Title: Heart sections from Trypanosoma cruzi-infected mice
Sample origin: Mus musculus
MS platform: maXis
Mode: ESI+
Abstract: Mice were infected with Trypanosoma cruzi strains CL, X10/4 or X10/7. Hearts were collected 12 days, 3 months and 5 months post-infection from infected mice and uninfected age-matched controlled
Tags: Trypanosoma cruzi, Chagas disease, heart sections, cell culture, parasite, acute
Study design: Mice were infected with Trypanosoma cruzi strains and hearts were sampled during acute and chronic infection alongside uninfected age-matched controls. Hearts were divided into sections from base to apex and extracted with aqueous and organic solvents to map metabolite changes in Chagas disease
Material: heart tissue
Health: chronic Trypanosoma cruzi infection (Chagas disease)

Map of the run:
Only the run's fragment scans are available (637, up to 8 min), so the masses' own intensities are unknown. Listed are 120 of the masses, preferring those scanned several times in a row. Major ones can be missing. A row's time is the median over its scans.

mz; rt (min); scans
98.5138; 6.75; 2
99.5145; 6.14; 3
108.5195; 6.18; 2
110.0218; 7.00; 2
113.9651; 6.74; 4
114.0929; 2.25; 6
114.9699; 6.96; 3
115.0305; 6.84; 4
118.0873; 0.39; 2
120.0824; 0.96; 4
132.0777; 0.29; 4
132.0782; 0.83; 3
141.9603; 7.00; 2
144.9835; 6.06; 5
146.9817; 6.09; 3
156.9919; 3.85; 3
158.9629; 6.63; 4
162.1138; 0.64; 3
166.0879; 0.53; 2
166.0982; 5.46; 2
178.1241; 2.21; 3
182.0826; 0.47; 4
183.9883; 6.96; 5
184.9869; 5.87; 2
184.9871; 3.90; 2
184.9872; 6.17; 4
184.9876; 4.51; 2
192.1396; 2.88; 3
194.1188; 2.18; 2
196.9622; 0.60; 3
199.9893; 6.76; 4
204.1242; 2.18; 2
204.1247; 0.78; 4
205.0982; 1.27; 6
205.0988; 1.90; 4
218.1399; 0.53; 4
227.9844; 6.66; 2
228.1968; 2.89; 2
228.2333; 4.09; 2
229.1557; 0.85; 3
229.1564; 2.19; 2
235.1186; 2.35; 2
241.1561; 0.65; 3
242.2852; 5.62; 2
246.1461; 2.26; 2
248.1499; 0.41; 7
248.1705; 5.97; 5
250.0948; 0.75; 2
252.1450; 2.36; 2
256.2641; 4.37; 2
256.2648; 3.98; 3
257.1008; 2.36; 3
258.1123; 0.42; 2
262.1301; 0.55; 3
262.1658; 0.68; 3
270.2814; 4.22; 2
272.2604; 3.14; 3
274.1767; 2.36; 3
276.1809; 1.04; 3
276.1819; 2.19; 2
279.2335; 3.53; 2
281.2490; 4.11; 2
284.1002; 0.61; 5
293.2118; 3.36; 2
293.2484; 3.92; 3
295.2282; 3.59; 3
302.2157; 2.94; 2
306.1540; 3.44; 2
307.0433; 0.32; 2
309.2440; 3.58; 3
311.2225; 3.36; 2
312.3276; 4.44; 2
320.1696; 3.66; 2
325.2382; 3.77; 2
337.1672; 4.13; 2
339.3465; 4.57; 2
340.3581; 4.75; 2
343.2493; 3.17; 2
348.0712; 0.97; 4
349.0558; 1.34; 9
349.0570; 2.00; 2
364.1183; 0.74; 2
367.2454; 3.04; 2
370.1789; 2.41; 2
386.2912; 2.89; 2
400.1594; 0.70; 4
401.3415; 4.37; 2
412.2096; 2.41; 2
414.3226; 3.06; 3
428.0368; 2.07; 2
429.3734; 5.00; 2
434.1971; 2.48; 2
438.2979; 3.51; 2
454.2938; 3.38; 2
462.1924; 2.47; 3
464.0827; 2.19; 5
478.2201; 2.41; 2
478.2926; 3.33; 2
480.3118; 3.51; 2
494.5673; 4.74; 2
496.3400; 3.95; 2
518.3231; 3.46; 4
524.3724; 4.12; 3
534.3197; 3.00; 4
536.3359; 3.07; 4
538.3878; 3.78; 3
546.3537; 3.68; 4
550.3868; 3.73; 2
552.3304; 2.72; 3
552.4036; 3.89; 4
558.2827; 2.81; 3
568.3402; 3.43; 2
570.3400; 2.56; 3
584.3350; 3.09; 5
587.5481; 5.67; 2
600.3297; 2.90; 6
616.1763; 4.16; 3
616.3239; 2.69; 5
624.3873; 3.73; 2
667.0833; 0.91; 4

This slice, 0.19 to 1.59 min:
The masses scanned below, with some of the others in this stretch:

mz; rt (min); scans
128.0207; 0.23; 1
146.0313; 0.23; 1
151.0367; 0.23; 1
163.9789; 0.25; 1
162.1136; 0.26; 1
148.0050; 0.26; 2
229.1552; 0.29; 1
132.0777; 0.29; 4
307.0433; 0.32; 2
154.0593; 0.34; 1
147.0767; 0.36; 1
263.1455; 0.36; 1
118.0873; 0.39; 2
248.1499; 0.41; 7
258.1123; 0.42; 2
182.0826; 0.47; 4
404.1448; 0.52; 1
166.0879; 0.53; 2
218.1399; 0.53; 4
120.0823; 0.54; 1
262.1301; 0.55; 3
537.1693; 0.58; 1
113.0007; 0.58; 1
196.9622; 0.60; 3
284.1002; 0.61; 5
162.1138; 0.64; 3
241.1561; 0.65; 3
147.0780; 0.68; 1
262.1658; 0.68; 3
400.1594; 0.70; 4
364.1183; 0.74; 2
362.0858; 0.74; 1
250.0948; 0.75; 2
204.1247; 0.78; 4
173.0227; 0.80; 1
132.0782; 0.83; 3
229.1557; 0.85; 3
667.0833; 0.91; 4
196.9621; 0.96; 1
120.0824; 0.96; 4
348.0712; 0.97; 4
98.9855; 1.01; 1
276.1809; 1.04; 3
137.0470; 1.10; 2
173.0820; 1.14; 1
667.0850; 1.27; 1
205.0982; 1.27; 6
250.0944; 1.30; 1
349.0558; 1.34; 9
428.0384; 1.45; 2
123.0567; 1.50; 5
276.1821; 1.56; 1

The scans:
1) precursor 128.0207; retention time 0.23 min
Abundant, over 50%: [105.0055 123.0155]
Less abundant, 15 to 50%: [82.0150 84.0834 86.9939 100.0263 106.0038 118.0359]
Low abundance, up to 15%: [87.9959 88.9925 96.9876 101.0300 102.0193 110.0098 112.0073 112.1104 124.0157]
Probably not a sample metabolite as such: magnesium adduct ion, MgC3H6NO3+. This scan alone may not settle the call. (p = 0.69)

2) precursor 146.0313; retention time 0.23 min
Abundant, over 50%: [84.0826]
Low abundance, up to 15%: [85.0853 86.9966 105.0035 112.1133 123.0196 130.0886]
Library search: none. No formula scored well.

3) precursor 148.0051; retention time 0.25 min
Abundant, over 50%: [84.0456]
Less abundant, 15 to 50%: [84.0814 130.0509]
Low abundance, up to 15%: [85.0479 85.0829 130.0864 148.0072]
Likely Homocysteic acid, NC(CCS(=O)(=O)O)C(=O)O (C4H9NO5S, [M+H-2H2O]+). (p = 0.88).
Peak formulas, by exact mass: 148.0072 precursor; 84.0456 C4H6NO+ loss of O2S
Possible structures for C4H9NO5S [M+H-2H2O]+ (probability): Homocysteic acid, NC(CCS(=O)(=O)O)C(=O)O, p=0.88; none of these, p=0.12

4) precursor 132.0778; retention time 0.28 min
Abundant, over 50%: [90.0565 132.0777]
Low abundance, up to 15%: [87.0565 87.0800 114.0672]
Tentatively Creatine, CN(CC(=O)O)C(=N)N (C4H9N3O2, [M+H]+). This scan alone may not settle the call. (p = 0.57).
Peak formulas, by exact mass: 132.0777 precursor; 114.0672 C4H8N3O+ loss of H2O; 90.0565 C3H8NO2+ loss of CH2N2; 87.0565 C3H7N2O+ loss of CH3NO
Possible structures for C4H9N3O2 [M+H]+ (probability): Creatine, CN(CC(=O)O)C(=N)N, p=0.57; none of these, p=0.43

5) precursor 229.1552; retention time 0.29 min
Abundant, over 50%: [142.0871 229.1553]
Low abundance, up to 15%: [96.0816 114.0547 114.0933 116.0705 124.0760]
Tentatively Tmap, CC(C(=O)N1CCCC1C(=O)[O-])[N+](C)(C)C (C11H21N2O3, [M]+). (p = 0.69).
Peak formulas, by exact mass: 229.1553 precursor; 142.0871 C7H12NO2+ loss of C4H9NO; 124.0760 C7H10NO+; 116.0705 C5H10NO2+; 114.0933 C6H12NO+; 114.0547 C5H8NO2+; 96.0816 C6H10N+
Possible structures (probability): Tmap, CC(C(=O)N1CCCC1C(=O)[O-])[N+](C)(C)C as [M]+, p=0.69; C[N+](C)(C)CCC(=O)N1CCCC1C(=O)O as [M]+ (in silico), p=0.03; none of these, p=0.28

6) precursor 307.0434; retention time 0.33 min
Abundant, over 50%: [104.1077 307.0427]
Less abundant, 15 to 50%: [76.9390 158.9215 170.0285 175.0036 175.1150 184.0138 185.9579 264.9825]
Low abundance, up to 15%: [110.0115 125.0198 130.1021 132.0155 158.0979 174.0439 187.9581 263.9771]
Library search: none. No formula scored well. Neutral losses: C5H8O4 to 175.0036. Small ions: 104.1077 C5H14NO+. Possible markers: 104.1077 (choline).

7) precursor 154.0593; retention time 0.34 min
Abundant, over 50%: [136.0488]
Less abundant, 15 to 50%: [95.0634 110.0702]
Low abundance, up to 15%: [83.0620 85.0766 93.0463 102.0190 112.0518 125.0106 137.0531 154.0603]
Appears at about the same time as scan 4, and together they fit one molecule, C4H9N3O2, as [M+H]+ there and [M+Na]+ here. That would make the ion C4H9N3NaO2+.
Peak formulas, by exact mass: 154.0603 precursor; 136.0488 C4H7N3NaO+ loss of H2O; 112.0518 C4H6N3O+; 110.0702 C3H9N3Na+ loss of CO2; 85.0766 C4H9N2+ loss of NNaO2; 83.0620 C4H7N2+ loss of H2NNaO2
Possible structures for C4H9N3O2 [M+Na]+ (probability): Creatine, CN(CC(=O)O)C(=N)N, p=0.28; none of these, p=0.72

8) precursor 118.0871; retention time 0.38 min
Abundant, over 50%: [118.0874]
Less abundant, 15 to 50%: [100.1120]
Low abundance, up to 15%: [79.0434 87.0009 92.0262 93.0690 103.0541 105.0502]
Best ion formula, uncertain: C5H12NO2+.

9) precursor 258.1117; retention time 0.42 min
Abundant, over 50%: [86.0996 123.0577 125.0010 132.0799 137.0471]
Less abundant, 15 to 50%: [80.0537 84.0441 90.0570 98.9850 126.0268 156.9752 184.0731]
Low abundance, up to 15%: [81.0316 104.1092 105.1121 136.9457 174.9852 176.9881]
Ion formula C8H21NO6P+; adduct and structure open.

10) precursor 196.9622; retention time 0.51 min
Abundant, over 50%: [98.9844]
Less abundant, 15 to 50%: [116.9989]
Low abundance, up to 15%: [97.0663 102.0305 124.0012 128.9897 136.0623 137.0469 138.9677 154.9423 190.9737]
Likely inorganic or metal-containing ion. (p = 0.80)

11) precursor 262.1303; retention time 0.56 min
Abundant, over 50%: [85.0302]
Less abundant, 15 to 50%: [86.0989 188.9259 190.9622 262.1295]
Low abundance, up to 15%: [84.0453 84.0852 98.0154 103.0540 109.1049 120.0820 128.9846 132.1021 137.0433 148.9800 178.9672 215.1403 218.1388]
Ion C11H20NO6+, likely [M+H]+ of C11H19NO6; structure open. This scan alone may not settle the call. (p = 0.84).
Peak formulas, by exact mass: 262.1295 precursor; 218.1388 C10H20NO4+ loss of CO2; 132.1021 C6H14NO2+; 120.0820 C8H10N+; 103.0540 C8H7+; 85.0302 C4H5O2+; 84.0453 C4H6NO+

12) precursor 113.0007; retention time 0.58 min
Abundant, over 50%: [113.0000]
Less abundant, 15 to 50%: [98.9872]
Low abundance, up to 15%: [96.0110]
Best ion formula, uncertain: CH6O4P+.

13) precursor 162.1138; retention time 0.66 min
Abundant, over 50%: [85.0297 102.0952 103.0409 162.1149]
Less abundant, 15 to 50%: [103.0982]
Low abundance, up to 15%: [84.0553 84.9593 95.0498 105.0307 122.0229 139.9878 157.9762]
Ion formula C7H16NO3+; adduct and structure open. This scan alone may not settle the call.

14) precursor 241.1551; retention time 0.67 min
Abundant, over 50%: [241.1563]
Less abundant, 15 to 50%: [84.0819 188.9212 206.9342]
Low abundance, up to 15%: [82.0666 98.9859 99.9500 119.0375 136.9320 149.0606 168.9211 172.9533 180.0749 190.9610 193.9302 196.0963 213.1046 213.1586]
Best ion formula, uncertain: C12H21N2O3+. This scan alone may not settle the call.

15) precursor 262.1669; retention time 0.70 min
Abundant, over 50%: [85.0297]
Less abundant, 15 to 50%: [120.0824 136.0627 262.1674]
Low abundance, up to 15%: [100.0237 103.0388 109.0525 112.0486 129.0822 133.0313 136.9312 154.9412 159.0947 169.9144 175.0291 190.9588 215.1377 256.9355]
Ion C12H24NO5+, likely [M+H]+ of C12H23NO5; structure open. This scan alone may not settle the call. (p = 0.72).
Peak formulas, by exact mass: 262.1674 precursor; 136.0627 C4H10NO4+; 120.0824 C8H10N+; 103.0388 C4H7O3+; 85.0297 C4H5O2+

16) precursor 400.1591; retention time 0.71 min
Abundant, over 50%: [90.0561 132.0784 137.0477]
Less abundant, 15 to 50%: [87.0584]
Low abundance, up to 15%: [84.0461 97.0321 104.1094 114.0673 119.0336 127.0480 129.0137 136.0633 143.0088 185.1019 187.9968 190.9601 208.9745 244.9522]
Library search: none. No formula scored well. Small ions: 104.1094 C5H14NO+, 90.0561 C3H8NO2+, 84.0461 C4H6NO+.

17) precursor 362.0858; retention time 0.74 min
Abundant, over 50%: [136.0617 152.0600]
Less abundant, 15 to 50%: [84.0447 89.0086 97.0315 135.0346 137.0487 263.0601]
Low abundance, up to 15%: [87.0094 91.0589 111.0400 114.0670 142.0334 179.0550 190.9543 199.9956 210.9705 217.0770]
Ion C11H17N5O7P+, likely [M+H]+ of C11H16N5O7P; structure open. This scan alone may not settle the call. (p = 0.77).
Peak formulas, by exact mass: 217.0770 C8H14N2O3P+; 114.0670 C4H8N3O+; 87.0094 C3H3O3+; 84.0447 C4H6NO+
Possible structures for C11H16N5O7P [M+H]+ (probability): COP(=O)(O)OCC1OC(n2cnc3c(N)ncnc32)C(O)C1O, p=0.16; 2'-O-methyladenosine 5'-monophosphate, COC1C(O)C(COP(=O)(O)O)OC1n1cnc2c(N)ncnc21, p=0.07; COCC1OC(n2cnc3c(N)ncnc32)C(O)C1OP(=O)(O)O, p=0.03; none of these, p=0.74

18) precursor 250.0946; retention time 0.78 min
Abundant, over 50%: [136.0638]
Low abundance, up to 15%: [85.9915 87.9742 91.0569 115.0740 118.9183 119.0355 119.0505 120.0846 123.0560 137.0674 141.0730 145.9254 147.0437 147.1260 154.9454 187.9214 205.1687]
Ion C10H12N5O3+, likely [M+H]+ of C10H11N5O3; structure open. This scan alone may not settle the call. (p = 0.76).
Peak formulas, by exact mass: 136.0638 C5H6N5+; 123.0560 C6H7N2O+; 119.0355 C5H3N4+

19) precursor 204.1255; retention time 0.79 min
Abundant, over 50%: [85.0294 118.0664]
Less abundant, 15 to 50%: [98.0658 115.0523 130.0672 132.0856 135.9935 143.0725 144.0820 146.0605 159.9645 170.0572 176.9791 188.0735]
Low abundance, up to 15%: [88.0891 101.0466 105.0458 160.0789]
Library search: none. No formula scored well. Small ions: 88.0891 C3H10N3+, 85.0294 C4H5O2+.

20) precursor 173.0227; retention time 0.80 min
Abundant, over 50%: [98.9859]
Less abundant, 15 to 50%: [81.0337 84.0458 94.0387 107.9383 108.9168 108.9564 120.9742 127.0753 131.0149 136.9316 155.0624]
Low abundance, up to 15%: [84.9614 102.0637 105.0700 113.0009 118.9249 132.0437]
Ion formula C3H10O6P+; adduct and structure open. This scan alone may not settle the call. Some main peaks are unassigned, so the spectrum may be mixed.

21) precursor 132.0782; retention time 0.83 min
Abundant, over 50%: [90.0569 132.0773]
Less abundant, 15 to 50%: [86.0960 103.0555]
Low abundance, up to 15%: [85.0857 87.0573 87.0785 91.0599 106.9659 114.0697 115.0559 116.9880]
Tentatively Creatine, CN(CC(=O)O)C(=N)N (C4H9N3O2, [M+H]+). (p = 0.62). Likely class: Carboxylic acids and derivatives. This scan alone may not settle the call.
Peak formulas, by exact mass: 132.0773 precursor; 90.0569 C3H8NO2+ loss of CH2N2; 87.0573 C3H7N2O+ loss of CH3NO
Possible structures for C4H9N3O2 [M+H]+ (probability): Creatine, CN(CC(=O)O)C(=N)N, p=0.62; 2-carbamimidamidopropanoic acid, CC(NC(=N)N)C(=O)O, p=0.04; 2-[[(E)-aminomethylideneamino]-methylamino]acetic acid, CN(CC(=O)O)N=CN, p=0.03; none of these, p=0.31

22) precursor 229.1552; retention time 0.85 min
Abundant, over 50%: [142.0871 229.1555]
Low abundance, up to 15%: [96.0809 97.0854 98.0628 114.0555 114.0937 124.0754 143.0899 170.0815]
Tentatively Tmap, CC(C(=O)N1CCCC1C(=O)[O-])[N+](C)(C)C (C11H21N2O3, [M]+). (p = 0.69).
Peak formulas, by exact mass: 229.1555 precursor; 170.0815 C8H12NO3+ loss of C3H9N; 142.0871 C7H12NO2+ loss of C4H9NO; 124.0754 C7H10NO+; 114.0937 C6H12NO+; 114.0555 C5H8NO2+; 96.0809 C6H10N+
Possible structures (probability): Tmap, CC(C(=O)N1CCCC1C(=O)[O-])[N+](C)(C)C as [M]+, p=0.69; C[N+](C)(C)CCC(=O)N1CCCC1C(=O)O as [M]+ (in silico), p=0.03; none of these, p=0.28

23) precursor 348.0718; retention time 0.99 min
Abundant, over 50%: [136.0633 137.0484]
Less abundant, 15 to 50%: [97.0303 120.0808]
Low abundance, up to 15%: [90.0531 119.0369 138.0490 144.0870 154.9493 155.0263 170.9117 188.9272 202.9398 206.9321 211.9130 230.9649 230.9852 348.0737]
Tentatively adenosine 5'-monophosphate, Nc1ncnc2c1ncn2C1OC(COP(=O)(O)O)C(O)C1O (C10H14N5O7P, [M+H]+). (p = 0.59).
Peak formulas, by exact mass: 348.0737 precursor; 120.0808 C8H10N+; 97.0303 C5H5O2+
Possible structures for C10H14N5O7P [M+H]+ (probability): adenosine 5'-monophosphate, Nc1ncnc2c1ncn2C1OC(COP(=O)(O)O)C(O)C1O, p=0.59; 2'-Adenylic acid, Nc1ncnc2c1ncn2C1OC(CO)C(O)C1OP(=O)(O)O, p=0.10; 7-(5-O-phosphono-ribofuranosyl)-7H-purin-2-amine, N=c1nc2ncn(C3OC(COP(=O)(O)O)C(O)C3O)c2c[nH]1, p=0.05; 3'-AMP, Nc1ncnc2c1ncn2C1OC(CO)C(OP(=O)(O)O)C1O, p=0.05; none of these, p=0.21

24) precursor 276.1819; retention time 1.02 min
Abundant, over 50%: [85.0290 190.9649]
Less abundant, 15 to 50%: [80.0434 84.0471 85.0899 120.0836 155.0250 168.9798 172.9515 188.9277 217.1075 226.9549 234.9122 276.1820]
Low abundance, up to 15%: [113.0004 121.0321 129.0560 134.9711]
Best ion formula, uncertain: C13H26NO5+. This scan alone may not settle the call. Some main peaks are unassigned, so the spectrum may be mixed.

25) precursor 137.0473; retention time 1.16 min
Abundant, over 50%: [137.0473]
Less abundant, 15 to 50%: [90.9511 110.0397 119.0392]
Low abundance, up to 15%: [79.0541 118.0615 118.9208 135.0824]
Ion formula C5H5N4O+; adduct and structure open. This scan alone may not settle the call.

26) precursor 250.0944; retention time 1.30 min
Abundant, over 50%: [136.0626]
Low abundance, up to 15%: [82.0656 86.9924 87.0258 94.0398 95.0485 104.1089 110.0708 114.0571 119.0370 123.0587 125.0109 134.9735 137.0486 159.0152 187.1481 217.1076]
Ion C10H12N5O3+, likely [M+H]+ of C10H11N5O3; structure open. (p = 0.79).
Peak formulas, by exact mass: 136.0626 C5H6N5+; 119.0370 C5H3N4+; 94.0398 C4H4N3+
Possible structures for C10H11N5O3 [M+H]+ (probability): Nc1ncnc2c1ncn2C1OC(CO)C=C1O, p=0.10; Nc1ncnc2c1ncn2C1C=C(O)C(CO)O1 (in silico), p=0.06; Nc1ncnc2c1ncn2C1OC(CO)C2OC21, p=0.03; none of these, p=0.81

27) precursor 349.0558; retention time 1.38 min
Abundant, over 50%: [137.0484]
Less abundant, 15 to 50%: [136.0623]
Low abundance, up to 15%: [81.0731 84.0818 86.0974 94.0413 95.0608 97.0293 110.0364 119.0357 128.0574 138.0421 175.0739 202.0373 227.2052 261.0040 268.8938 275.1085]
[M+H]+ of C10H13N4O8P; probably Inosine-5'-monophosphate, O=c1nc[nH]c2c1ncn2C1OC(COP(=O)(O)O)C(O)C1O or a near isomer. (p = 0.82).
Peak formulas, by exact mass: 261.0040 C6H6N4O6P+ loss of C4H8O2; 138.0421 C3H8NO5+; 136.0623 C4H10NO4+; 97.0293 C5H5O2+; 95.0608 C5H7N2+; 84.0818 C5H10N+
Possible structures for C10H13N4O8P [M+H]+ (probability): Inosine-5'-monophosphate, O=c1nc[nH]c2c1ncn2C1OC(COP(=O)(O)O)C(O)C1O, p=0.48; inosine 3'-monophosphate, O=P(O)(O)OC1C(CO)OC(n2cnc3c(O)ncnc32)C1O, p=0.09; Inosine 2'-phosphate, O=c1nc[nH]c2c1ncn2C1OC(CO)C(O)C1OP(=O)(O)O, p=0.09; none of these, p=0.34

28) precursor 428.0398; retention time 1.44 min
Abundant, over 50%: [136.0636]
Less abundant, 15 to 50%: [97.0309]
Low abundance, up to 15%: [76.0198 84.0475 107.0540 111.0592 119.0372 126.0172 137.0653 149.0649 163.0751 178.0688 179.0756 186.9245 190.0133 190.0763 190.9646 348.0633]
Ion C10H16N5O10P2+, likely [M+H]+ of C10H15N5O10P2; structure open. (p = 0.80). Likely class: Purine nucleotides.
Possible structures (probability): Adenosine 3',5'-diphosphate, Nc1ncnc2c1ncn2C1OC(COP(=O)(O)O)C(OP(=O)(O)O)C1O as [M+H]+, p=0.26; Adenosine 5'-diphosphate, Nc1ncnc2c1ncn2C1OC(COP(=O)(O)OP(=O)(O)O)C(O)C1O as [M+H]+, p=0.11; adenosine-2'-5'-diphosphate, Nc1ncnc2c1ncn2C1OC(COP(=O)(O)O)C(O)C1OP(=O)(O)O as [M+H]+, p=0.04; Nc1ncnc2c1ncn2C1OC(CO[P+](O)(O)OP(=O)(O)O)C(O)C1O as [M]+, p=0.03; none of these, p=0.56

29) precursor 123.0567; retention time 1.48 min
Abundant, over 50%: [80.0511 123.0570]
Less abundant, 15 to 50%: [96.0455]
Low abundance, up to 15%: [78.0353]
Tentatively Nicotinamide, NC(=O)c1cccnc1 (C6H6N2O, [M+H]+). This scan alone may not settle the call. (p = 0.54).
Peak formulas, by exact mass: 123.0570 precursor; 96.0455 C5H6NO+ loss of HCN; 80.0511 C5H6N+ loss of HNCO; 78.0353 C5H4N+ loss of CH3NO
Possible structures for C6H6N2O [M+H]+ (probability): Nicotinamide, NC(=O)c1cccnc1, p=0.54; none of these, p=0.46

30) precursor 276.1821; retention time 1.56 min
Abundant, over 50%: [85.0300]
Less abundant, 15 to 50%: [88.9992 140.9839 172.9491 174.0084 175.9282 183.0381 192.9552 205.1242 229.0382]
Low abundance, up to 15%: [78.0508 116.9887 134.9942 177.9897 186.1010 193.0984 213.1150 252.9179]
Best ion formula, uncertain: C13H26NO5+. This scan alone may not settle the call. Some main peaks are unassigned, so the spectrum may be mixed.

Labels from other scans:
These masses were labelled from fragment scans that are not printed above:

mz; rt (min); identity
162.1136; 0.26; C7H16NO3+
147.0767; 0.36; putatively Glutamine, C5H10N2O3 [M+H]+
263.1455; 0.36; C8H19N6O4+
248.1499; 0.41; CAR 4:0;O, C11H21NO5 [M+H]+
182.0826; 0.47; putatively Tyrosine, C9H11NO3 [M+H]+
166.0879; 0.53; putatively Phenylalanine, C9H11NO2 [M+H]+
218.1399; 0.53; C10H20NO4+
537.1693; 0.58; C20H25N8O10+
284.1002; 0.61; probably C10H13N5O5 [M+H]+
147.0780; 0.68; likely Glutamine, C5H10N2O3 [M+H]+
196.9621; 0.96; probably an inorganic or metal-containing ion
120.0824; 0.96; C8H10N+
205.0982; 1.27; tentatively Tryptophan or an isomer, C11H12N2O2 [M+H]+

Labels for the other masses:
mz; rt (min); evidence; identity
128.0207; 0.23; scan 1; probably a magnesium adduct ion
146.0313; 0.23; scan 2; unknown
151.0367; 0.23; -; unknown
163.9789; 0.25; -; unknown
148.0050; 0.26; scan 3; likely Homocysteic acid, C4H9NO5S [M+H-2H2O]+
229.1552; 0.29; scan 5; tentatively Tmap, C11H21N2O3 [M]+
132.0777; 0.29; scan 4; tentatively Creatine, C4H9N3O2 [M+H]+
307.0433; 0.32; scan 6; unknown
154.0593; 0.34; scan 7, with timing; probably [M+Na]+ of the molecule that gives 132.0777 (tentatively Creatine)
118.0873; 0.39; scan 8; tentatively C5H12NO2+
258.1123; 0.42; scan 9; probably C8H21NO6P+
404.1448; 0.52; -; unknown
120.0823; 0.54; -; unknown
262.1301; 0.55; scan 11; probably C11H19NO6 [M+H]+
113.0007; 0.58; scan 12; tentatively CH6O4P+
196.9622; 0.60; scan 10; probably an inorganic or metal-containing ion
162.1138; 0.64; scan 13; probably C7H16NO3+
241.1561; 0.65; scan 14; tentatively C12H21N2O3+
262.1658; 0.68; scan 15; probably C12H23NO5 [M+H]+
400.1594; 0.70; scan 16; unknown
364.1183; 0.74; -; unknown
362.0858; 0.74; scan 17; probably C11H16N5O7P [M+H]+
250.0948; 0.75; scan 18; probably C10H11N5O3 [M+H]+
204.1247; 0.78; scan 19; unknown
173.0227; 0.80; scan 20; probably C3H10O6P+ (the spectrum may be mixed)
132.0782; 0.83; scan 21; tentatively Creatine, C4H9N3O2 [M+H]+
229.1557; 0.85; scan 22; tentatively Tmap, C11H21N2O3 [M]+
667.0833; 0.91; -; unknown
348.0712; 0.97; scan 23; tentatively adenosine 5'-monophosphate, C10H14N5O7P [M+H]+
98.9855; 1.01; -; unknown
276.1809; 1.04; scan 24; tentatively C13H26NO5+ (the spectrum may be mixed)
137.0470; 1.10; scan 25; probably C5H5N4O+
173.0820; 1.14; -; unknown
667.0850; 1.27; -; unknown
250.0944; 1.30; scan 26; probably C10H11N5O3 [M+H]+
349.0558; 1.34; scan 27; likely Inosine-5'-monophosphate or an isomer, C10H13N4O8P [M+H]+
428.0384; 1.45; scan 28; probably C10H15N5O10P2 [M+H]+
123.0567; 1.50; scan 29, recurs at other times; tentatively Nicotinamide, C6H6N2O [M+H]+ (perhaps background, or a peak's tail)
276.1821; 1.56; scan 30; tentatively C13H26NO5+ (the spectrum may be mixed)

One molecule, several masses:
- At 0.29 min, 2 masses probably come from one molecule, tentatively Creatine (C4H9N3O2): 132.0777 [M+H]+ and 154.0593 [M+Na]+.